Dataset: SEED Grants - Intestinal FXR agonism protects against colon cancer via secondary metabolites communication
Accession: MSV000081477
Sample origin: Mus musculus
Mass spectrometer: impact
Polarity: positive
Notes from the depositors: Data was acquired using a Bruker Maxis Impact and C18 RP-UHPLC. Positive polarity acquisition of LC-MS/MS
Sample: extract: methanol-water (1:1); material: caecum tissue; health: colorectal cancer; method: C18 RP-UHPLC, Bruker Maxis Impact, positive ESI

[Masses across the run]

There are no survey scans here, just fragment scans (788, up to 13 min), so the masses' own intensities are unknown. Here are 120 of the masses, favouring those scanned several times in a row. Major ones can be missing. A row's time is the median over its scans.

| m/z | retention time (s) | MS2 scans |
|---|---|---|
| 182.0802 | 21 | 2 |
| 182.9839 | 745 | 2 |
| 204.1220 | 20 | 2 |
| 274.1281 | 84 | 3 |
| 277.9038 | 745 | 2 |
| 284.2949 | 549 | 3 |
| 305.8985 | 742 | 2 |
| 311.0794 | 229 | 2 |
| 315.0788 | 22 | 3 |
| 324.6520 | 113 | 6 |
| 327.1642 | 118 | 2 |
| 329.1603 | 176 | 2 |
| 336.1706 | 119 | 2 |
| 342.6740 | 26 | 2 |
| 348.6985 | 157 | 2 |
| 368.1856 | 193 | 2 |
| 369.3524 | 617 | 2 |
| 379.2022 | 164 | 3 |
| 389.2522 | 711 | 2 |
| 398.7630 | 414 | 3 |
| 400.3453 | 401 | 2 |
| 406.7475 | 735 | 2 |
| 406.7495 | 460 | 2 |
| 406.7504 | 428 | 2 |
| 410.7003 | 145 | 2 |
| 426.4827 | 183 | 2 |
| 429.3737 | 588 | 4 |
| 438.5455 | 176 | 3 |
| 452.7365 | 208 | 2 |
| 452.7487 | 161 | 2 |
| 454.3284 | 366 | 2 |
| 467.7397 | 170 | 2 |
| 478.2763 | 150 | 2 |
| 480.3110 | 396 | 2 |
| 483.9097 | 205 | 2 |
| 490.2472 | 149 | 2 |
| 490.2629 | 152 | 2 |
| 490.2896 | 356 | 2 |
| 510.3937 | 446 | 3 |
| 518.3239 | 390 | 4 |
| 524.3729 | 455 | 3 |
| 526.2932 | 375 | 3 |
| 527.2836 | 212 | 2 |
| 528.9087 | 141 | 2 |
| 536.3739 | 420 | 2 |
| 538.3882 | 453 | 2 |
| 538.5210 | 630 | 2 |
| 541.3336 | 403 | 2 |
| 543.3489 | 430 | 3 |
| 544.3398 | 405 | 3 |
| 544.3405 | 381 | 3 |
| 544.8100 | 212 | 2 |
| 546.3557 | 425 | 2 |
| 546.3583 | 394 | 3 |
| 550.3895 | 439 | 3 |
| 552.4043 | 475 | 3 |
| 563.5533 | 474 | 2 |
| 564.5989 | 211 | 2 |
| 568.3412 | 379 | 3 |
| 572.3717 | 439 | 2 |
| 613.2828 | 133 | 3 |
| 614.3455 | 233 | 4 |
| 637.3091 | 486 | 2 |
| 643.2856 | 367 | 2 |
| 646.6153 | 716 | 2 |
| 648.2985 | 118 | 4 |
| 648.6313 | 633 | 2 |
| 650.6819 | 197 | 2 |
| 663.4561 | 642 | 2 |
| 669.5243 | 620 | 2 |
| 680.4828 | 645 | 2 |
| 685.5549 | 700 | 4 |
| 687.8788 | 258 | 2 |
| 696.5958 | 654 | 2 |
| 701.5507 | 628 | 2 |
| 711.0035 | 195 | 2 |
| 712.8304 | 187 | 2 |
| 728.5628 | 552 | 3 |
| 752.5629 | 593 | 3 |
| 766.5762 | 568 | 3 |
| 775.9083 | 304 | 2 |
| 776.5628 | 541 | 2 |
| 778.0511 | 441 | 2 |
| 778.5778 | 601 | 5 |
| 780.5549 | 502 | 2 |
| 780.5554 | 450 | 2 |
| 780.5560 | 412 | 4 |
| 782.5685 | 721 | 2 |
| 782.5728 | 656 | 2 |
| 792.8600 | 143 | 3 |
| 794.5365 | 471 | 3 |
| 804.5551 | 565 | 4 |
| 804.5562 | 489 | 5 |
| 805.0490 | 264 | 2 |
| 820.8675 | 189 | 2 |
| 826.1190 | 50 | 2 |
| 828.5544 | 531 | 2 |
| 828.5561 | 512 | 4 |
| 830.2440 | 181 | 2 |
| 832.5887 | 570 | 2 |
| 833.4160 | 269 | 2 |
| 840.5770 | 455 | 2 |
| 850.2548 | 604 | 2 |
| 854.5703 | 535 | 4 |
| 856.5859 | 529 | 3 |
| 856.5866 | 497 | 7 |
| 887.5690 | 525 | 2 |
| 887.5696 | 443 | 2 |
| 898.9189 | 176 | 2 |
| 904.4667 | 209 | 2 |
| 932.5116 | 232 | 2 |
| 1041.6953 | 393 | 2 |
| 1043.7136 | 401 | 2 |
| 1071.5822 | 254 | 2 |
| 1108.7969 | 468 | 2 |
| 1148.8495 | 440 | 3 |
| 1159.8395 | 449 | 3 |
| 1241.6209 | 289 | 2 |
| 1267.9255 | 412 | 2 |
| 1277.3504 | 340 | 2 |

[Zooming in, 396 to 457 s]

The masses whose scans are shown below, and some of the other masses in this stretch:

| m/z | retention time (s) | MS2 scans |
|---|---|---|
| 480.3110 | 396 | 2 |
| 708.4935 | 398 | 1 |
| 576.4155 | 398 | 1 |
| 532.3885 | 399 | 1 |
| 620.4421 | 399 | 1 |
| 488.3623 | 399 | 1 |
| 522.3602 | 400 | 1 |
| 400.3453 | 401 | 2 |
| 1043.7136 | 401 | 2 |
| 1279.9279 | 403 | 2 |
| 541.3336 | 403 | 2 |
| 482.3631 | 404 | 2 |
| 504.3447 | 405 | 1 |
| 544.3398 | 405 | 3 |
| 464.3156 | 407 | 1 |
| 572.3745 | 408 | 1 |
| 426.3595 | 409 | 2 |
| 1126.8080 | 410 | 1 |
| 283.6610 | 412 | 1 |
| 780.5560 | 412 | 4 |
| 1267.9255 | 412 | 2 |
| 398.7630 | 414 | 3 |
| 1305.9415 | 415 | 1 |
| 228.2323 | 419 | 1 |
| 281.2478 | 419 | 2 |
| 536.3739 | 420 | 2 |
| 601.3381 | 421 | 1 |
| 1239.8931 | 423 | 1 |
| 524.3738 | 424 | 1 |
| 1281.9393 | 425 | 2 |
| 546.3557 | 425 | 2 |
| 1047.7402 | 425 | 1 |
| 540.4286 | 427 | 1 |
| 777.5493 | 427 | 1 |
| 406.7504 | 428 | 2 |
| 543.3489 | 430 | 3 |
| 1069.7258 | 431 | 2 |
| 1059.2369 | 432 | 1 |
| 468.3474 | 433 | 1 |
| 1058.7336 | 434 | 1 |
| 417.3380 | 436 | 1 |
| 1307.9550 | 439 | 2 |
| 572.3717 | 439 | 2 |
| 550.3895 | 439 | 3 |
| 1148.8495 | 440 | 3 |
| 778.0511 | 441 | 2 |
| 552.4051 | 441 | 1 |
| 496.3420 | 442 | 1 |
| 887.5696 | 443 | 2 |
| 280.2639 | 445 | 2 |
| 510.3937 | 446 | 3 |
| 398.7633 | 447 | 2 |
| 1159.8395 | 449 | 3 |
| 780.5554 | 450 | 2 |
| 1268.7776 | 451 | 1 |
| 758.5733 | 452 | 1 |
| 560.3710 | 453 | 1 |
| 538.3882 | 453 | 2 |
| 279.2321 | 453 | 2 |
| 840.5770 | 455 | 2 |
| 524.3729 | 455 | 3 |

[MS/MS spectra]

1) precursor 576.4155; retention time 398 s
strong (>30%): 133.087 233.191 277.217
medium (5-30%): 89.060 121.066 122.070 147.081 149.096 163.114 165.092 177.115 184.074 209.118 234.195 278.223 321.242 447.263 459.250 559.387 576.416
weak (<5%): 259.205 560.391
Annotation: Tentative composition C30H58NO9+. This scan alone may not settle the call. (p = 0.74).
Assigned peaks:
89.060 C4H9O2+
121.066 C8H9O+
133.087 C6H13O3+
147.081 C10H11O+
149.096 C10H13O+
165.092 C10H13O2+
209.118 C12H17O3+
233.191 C16H25O+
259.205 C18H27O+
277.217 C18H29O2+
447.263 C22H39O9+
559.387 C30H55O9+ (loss of NH3)
576.416 C30H58NO9+ precursor

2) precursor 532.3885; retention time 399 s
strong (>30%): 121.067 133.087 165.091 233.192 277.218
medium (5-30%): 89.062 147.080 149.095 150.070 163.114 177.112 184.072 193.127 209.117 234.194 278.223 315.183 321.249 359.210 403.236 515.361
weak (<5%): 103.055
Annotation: Likely CC(C)(C)CC(C)(C)c1ccc(OCCOCCOCCOCCOCCOCCOCCO)cc1 (C28H50O8, [M+NH4]+). (p = 0.75). Class: Benzene and substituted derivatives.
Structure candidates for C28H50O8 [M+NH4]+, most likely first:
CC(C)(C)CC(C)(C)c1ccc(OCCOCCOCCOCCOCCOCCOCCO)cc1: 75%
none of these: 25%
Assigned peaks:
103.055 C8H7+
147.080 C10H11O+
149.095 C10H13O+
165.091 C10H13O2+
209.117 C12H17O3+
233.192 C16H25O+
277.218 C18H29O2+
315.183 C16H27O6+
359.210 C18H31O7+
403.236 C20H35O8+
515.361 C28H51O8+ (loss of NH3)

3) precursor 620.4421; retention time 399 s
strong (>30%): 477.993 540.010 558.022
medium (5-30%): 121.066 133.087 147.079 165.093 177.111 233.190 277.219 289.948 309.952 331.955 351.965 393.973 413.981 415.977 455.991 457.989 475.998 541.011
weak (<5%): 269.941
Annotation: Ion formula C32H62NO10+; adduct and structure open. This scan alone may not settle the call. Some main peaks are unassigned, so the spectrum may be mixed.

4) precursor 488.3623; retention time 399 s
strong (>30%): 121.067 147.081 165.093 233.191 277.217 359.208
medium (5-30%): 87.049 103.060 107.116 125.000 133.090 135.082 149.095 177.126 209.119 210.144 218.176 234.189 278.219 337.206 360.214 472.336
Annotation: Tentative composition C26H50NO7+. This scan alone may not settle the call.

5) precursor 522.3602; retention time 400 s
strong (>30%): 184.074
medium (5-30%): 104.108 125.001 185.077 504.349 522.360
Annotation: C26H52NO7P, seen as [M+H]+: LPC 18:1.
Assigned peaks:
104.108 C5H14NO+
125.001 C2H6O4P+
504.349 C26H51NO6P+ (loss of H2O)
522.360 C26H53NO7P+ precursor

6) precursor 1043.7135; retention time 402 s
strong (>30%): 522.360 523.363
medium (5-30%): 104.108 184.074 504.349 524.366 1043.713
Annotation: Appears at about the same time as scan 5, and the two masses fit one molecule, C26H52NO7P, as [M+H]+ there and [2M+H]+ here. That would make the ion C52H105N2O14P2+.

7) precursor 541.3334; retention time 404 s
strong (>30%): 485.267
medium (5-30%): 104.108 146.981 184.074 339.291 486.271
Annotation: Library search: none. Formula: undetermined. Precursor loses C4H8 to 485.267. Low-mass fragments fit 104.108 C5H14NO+. Often a marker: 104.108 (choline); isomers are possible.

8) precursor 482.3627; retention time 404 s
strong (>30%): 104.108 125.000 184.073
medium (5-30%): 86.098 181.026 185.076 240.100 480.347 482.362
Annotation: [M+H]+ of LPC O-16:0, C24H52NO6P; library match, given at the level the spectrum supports.
Assigned peaks:
86.098 C5H12N+
104.108 C5H14NO+
125.000 C2H6O4P+
482.362 C24H53NO6P+ precursor

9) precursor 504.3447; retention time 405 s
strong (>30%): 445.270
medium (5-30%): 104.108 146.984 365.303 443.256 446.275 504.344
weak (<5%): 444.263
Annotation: Appears at about the same time as scan 8, and the two masses fit one molecule, C24H52NO6P, as [M+H]+ there and [M+Na]+ here. Tentatively the lipid LPC O-16:0 (C24H52NO6P, [M+Na]+). (p = 0.61).
Assigned peaks:
104.108 C5H14NO+
146.984 C4H4O4P+
445.270 C21H43NaO6P+ (loss of C3H9N)
504.344 C24H52NNaO6P+ precursor

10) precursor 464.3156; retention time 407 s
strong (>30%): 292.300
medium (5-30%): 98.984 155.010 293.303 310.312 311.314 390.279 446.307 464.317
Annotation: C23H47NO6P+; most likely C23H46NO6P as [M+H]+. No structure assigned. This scan alone may not settle the call. (p = 0.73).
Assigned peaks:
98.984 H4O4P+
155.010 C3H8O5P+
292.300 C20H38N+
310.312 C20H40NO+
390.279 C20H41NO4P+ (loss of C3H6O2)
446.307 C23H45NO5P+ (loss of H2O)
464.317 C23H47NO6P+ precursor

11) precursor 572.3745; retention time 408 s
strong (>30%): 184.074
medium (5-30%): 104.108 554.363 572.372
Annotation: Tentatively the lipid LPC 22:4 (C30H54NO7P, [M+H]+). (p = 0.53).
Assigned peaks:
104.108 C5H14NO+
554.363 C30H53NO6P+ (loss of H2O)
572.372 C30H55NO7P+ precursor

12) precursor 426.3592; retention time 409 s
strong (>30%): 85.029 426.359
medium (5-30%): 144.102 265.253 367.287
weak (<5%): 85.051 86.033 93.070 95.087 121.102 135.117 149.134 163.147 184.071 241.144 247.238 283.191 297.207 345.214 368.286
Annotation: acylcarnitine; CAR 18:1; C25H47NO4; [M+H]+.
Assigned peaks:
85.029 C4H5O2+
93.070 C7H9+
95.087 C7H11+
121.102 C9H13+
135.117 C10H15+
144.102 C7H14NO2+
149.134 C11H17+
163.147 C12H19+
241.144 C13H21O4+
265.253 C18H33O+
283.191 C16H27O4+
297.207 C17H29O4+
367.287 C22H39O4+ (loss of C3H9N)
426.359 C25H48NO4+ precursor

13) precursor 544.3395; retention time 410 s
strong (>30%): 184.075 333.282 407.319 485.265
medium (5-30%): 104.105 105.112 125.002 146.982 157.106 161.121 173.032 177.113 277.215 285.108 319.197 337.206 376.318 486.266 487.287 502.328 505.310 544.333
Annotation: Tentative composition C26H52NNaO7P+. This scan alone may not settle the call. (p = 0.88).
Assigned peaks:
104.105 C5H14NO+
173.032 C5H11NaO3P+
333.282 C22H37O2+
407.319 C25H43O4+
485.265 C23H43NaO7P+ (loss of C3H9N)
544.333 C26H52NNaO7P+ precursor

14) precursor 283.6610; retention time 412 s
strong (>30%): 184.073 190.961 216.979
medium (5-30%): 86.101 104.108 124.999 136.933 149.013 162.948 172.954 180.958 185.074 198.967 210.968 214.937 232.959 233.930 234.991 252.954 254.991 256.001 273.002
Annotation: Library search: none. Formula: undetermined.

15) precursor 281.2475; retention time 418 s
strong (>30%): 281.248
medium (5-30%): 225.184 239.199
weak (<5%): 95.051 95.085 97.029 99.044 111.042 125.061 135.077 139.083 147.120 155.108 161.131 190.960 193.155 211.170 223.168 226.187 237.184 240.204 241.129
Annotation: Tentative composition C18H33O2+. (p = 0.54).
Assigned peaks:
95.085 C7H11+
97.029 C5H5O2+
99.044 C5H7O2+
111.042 C6H7O2+
125.061 C7H9O2+
155.108 C9H15O2+
211.170 C13H23O2+ (loss of C5H10)
223.168 C14H23O2+ (loss of C4H10)
225.184 C14H25O2+ (loss of C4H8)
237.184 C15H25O2+ (loss of C3H8)
239.199 C15H27O2+ (loss of C3H6)
281.248 C18H33O2+ precursor

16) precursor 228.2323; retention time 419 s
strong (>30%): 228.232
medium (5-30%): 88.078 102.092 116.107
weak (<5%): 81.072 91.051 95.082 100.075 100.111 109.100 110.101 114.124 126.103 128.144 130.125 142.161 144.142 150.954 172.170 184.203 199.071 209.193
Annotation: Ion formula C14H30NO+; adduct and structure open. This scan alone may not settle the call. (p = 0.96).
Structure candidates for C14H29NO [M+H]+, most likely first:
Tetradecanamide, CCCCCCCCCCCCCC(N)=O: 24%
N-butyldecanamide, CCCCCCCCCC(=O)NCCCC: 11%
NN-Dimethyllauramide, CCCCCCCCCCCC(=O)N(C)C: 10%
N-dodecylacetamide, CCCCCCCCCCCCNC(C)=O: 4%
none of these: 51%
Assigned peaks:
100.075 C5H10NO+
100.111 C6H14N+
102.092 C5H12NO+
109.100 C8H13+
116.107 C6H14NO+
128.144 C8H18N+
142.161 C9H20N+ (loss of C5H10O)
172.170 C10H22NO+ (loss of C4H8)
228.232 C14H30NO+ precursor

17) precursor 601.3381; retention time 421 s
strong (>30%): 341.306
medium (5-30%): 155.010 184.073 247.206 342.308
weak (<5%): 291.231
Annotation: Probably LPI 18:0, C27H53O12P, as [M+H]+. (p = 0.74).
Assigned peaks:
155.010 C3H8O5P+
247.206 C17H27O+
291.231 C19H31O2+
341.306 C21H41O3+

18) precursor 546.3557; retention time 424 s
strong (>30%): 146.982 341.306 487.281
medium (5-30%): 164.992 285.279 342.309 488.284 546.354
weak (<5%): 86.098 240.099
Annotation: Probably LPC 18:0, C26H54NO7P, as [M+Na]+. (p = 0.76).
Assigned peaks:
86.098 C5H12N+
146.982 C2H5NaO4P+
164.992 C2H7NaO5P+
285.279 C18H37O2+
341.306 C21H41O3+
487.281 C23H45NaO7P+ (loss of C3H9N)
546.354 C26H54NNaO7P+ precursor

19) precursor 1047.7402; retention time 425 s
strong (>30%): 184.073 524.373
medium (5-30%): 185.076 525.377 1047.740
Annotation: Appears at about the same time as scan 18, and together they fit one molecule, C26H54NO7P, as [M+Na]+ there and [2M+H]+ here. The ion is then C52H109N2O14P2+.
Assigned peaks:
184.073 C5H15NO4P+
1047.740 C52H109N2O14P2+ precursor

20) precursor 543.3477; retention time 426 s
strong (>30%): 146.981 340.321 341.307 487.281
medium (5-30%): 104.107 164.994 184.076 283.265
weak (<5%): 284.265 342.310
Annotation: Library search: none. Formula: undetermined. Precursor loses C4H8 to 487.281. Low-mass fragments fit 104.107 C5H14NO+.

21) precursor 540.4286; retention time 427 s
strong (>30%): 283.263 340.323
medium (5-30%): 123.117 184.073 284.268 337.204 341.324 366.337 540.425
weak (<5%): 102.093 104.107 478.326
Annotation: C31H58NO6+; most likely C31H57NO6 as [M+H]+. No structure assigned. (p = 0.80). Class: Fatty Acyls.
Structure candidates for C31H57NO6 [M+H]+, most likely first:
CCCCCCCCCCCCCCCC(=O)OCCN1C(C)(C)CC(OC(=O)CCC(=O)O)CC1(C)C (in silico): 23%
none of these: 77%
Assigned peaks:
102.093 C5H12NO+
104.107 C5H14NO+
123.117 C9H15+
283.263 C18H35O2+
340.323 C21H42NO2+
366.337 C23H44NO2+
540.425 C31H58NO6+ precursor

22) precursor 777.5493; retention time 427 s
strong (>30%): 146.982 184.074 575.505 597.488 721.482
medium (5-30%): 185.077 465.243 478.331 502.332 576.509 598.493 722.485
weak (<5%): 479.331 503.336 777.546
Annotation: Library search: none. Formula: undetermined. Precursor loses C4H8 to 721.482, C6H12O6 to 597.488.

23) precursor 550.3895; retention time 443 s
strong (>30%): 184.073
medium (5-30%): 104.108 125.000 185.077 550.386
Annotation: LPC 20:1, C28H56NO7P, [M+H]+; lysophosphatidylcholine by its class-specific fragments. Double-bond position and branching are not determined.
Assigned peaks:
104.108 C5H14NO+
125.000 C2H6O4P+
184.073 C5H15NO4P+
550.386 C28H57NO7P+ precursor

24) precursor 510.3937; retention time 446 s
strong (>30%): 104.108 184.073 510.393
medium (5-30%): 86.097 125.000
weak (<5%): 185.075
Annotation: C26H56NO6P, seen as [M+H]+: LPC O-18:0.
Assigned peaks:
86.097 C5H12N+
104.108 C5H14NO+
125.000 C2H6O4P+
510.393 C26H57NO6P+ precursor

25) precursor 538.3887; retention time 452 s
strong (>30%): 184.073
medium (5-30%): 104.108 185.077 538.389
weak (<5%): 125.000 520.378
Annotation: lysophosphatidylcholine; LPC 19:0; C27H56NO7P; [M+H]+. Branching and the place of the chain on the backbone are not determined.
Assigned peaks:
104.108 C5H14NO+
125.000 C2H6O4P+
184.073 C5H15NO4P+
520.378 C27H55NO6P+ (loss of H2O)
538.389 C27H57NO7P+ precursor

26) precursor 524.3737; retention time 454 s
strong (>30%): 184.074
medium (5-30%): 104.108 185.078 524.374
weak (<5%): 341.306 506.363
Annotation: Fragments are those of a lysophosphatidylcholine. Mass fits LPC 18:0, C26H54NO7P, as [M+H]+.
Assigned peaks:
104.108 C5H14NO+
341.306 C21H41O3+
506.363 C26H53NO6P+ (loss of H2O)
524.374 C26H55NO7P+ precursor

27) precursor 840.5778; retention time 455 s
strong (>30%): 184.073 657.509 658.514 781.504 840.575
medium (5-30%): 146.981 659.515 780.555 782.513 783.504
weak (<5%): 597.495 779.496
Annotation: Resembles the [M+Na]+ spectrum of PC 34:1 (m/z 782.5670); the precursor differs by +C2H2O2. (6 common, 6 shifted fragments) So [M+Na]+ of C44H84NO10P. The formula is firmer than the structure.
Assigned peaks:
146.981 C2H5NaO4P+
781.504 C41H75NaO10P+ (loss of C3H9N)
840.575 C44H84NNaO10P+ precursor

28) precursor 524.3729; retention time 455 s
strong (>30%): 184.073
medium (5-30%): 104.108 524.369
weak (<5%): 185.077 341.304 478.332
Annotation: lysophosphatidylcholine; LPC 18:0; C26H54NO7P; [M+H]+.
Assigned peaks:
104.108 C5H14NO+
184.073 C5H15NO4P+
341.304 C21H41O3+
478.332 C24H49NO6P+ (loss of C2H6O)
524.369 C26H55NO7P+ precursor

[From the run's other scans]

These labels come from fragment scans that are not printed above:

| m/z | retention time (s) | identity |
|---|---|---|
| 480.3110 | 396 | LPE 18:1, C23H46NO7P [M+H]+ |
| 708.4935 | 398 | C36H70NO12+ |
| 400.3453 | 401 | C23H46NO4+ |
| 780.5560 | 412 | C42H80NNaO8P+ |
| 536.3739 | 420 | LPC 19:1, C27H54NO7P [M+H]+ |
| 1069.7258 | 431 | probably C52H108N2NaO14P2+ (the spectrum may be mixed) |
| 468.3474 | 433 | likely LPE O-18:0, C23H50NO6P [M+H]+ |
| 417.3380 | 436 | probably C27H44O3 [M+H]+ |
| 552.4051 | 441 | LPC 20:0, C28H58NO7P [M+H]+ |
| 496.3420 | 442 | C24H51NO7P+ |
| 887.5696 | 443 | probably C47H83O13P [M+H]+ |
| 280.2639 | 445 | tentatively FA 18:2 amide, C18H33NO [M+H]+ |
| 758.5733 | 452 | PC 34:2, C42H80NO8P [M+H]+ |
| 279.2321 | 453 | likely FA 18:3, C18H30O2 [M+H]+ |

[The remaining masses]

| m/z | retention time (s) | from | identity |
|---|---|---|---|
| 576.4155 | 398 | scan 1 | tentatively C30H58NO9+ |
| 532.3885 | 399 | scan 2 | likely CC(C)(C)CC(C)(C)c1ccc(OCCOCCOCCOCCOCCOCCOCCO)cc1, C28H50O8 [M+NH4]+, usually a lab contaminant |
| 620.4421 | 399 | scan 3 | probably C32H62NO10+ (the spectrum may be mixed) |
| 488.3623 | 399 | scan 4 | tentatively C26H50NO7+ |
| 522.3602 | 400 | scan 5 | putatively LPC 18:1, C26H52NO7P [M+H]+ |
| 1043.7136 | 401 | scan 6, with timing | probably [2M+H]+ of the molecule that gives 522.3602 (putatively LPC 18:1) |
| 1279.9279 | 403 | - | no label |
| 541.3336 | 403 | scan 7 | no label |
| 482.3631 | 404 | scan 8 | putatively LPC O-16:0, C24H52NO6P [M+H]+ |
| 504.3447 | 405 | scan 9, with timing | probably [M+Na]+ of the molecule that gives 482.3631 (putatively LPC O-16:0) |
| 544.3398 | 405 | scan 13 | tentatively C26H52NNaO7P+ |
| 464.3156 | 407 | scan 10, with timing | probably C23H46NO6P [M+H]+, though it may just be [M+K]+ of the molecule that gives 426.3595 (CAR 18:1) |
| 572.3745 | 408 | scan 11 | tentatively LPC 22:4, C30H54NO7P [M+H]+ |
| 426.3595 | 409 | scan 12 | CAR 18:1, C25H47NO4 [M+H]+ |
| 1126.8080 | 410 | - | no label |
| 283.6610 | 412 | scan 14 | no label |
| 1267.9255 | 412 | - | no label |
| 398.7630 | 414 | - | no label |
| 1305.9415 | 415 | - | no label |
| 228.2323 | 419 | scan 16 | probably C14H30NO+ |
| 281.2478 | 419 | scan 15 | tentatively C18H33O2+ |
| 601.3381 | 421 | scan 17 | likely LPI 18:0, C27H53O12P [M+H]+ |
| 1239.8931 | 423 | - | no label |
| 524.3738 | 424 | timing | probably [M+H]+ of the molecule that gives 546.3557 (likely LPC 18:0) |
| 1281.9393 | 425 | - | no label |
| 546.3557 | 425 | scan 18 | likely LPC 18:0, C26H54NO7P [M+Na]+ |
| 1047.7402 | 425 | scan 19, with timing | probably [2M+H]+ of the molecule that gives 546.3557 (likely LPC 18:0) |
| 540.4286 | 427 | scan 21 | probably C31H57NO6 [M+H]+ |
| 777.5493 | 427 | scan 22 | no label |
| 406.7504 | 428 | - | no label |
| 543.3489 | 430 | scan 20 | no label |
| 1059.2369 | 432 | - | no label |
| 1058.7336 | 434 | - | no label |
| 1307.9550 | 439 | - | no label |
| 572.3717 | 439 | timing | probably [M+Na]+ of the molecule that gives 550.3895 (LPC 20:1) |
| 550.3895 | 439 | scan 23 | LPC 20:1, C28H56NO7P [M+H]+ |
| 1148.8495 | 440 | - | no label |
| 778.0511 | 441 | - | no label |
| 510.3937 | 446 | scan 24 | putatively LPC O-18:0, C26H56NO6P [M+H]+ |
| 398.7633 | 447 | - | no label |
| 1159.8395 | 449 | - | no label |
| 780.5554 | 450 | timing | probably [M+Na]+ of the molecule that gives 758.5733 (PC 34:2) |
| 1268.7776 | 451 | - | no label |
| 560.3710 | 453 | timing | probably [M+Na]+ of the molecule that gives 538.3882 (LPC 19:0) |
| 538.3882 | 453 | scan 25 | LPC 19:0, C27H56NO7P [M+H]+ |
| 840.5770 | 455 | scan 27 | probably C44H84NO10P [M+Na]+ |
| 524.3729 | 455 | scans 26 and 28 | LPC 18:0, C26H54NO7P [M+H]+ |

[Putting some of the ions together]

- At 400 s, 2 masses probably come from one molecule, putatively LPC 18:1 (C26H52NO7P): 522.3602 [M+H]+ and 1043.7136 [2M+H]+.
- At 404 s, 2 masses probably come from one molecule, putatively LPC O-16:0 (C24H52NO6P): 482.3631 [M+H]+ and 504.3447 [M+Na]+.
- At 425 s, 3 masses probably come from one molecule, likely LPC 18:0 (C26H54NO7P): 546.3557 [M+Na]+, 524.3738 [M+H]+ and 1047.7402 [2M+H]+.
- At 439 s, 2 masses probably come from one molecule, LPC 20:1 (C28H56NO7P): 550.3895 [M+H]+ and 572.3717 [M+Na]+.
- At 452 s, 2 masses probably come from one molecule, PC 34:2 (C42H80NO8P): 758.5733 [M+H]+ and 780.5554 [M+Na]+.
- At 453 s, 2 masses probably come from one molecule, LPC 19:0 (C27H56NO7P): 538.3882 [M+H]+ and 560.3710 [M+Na]+.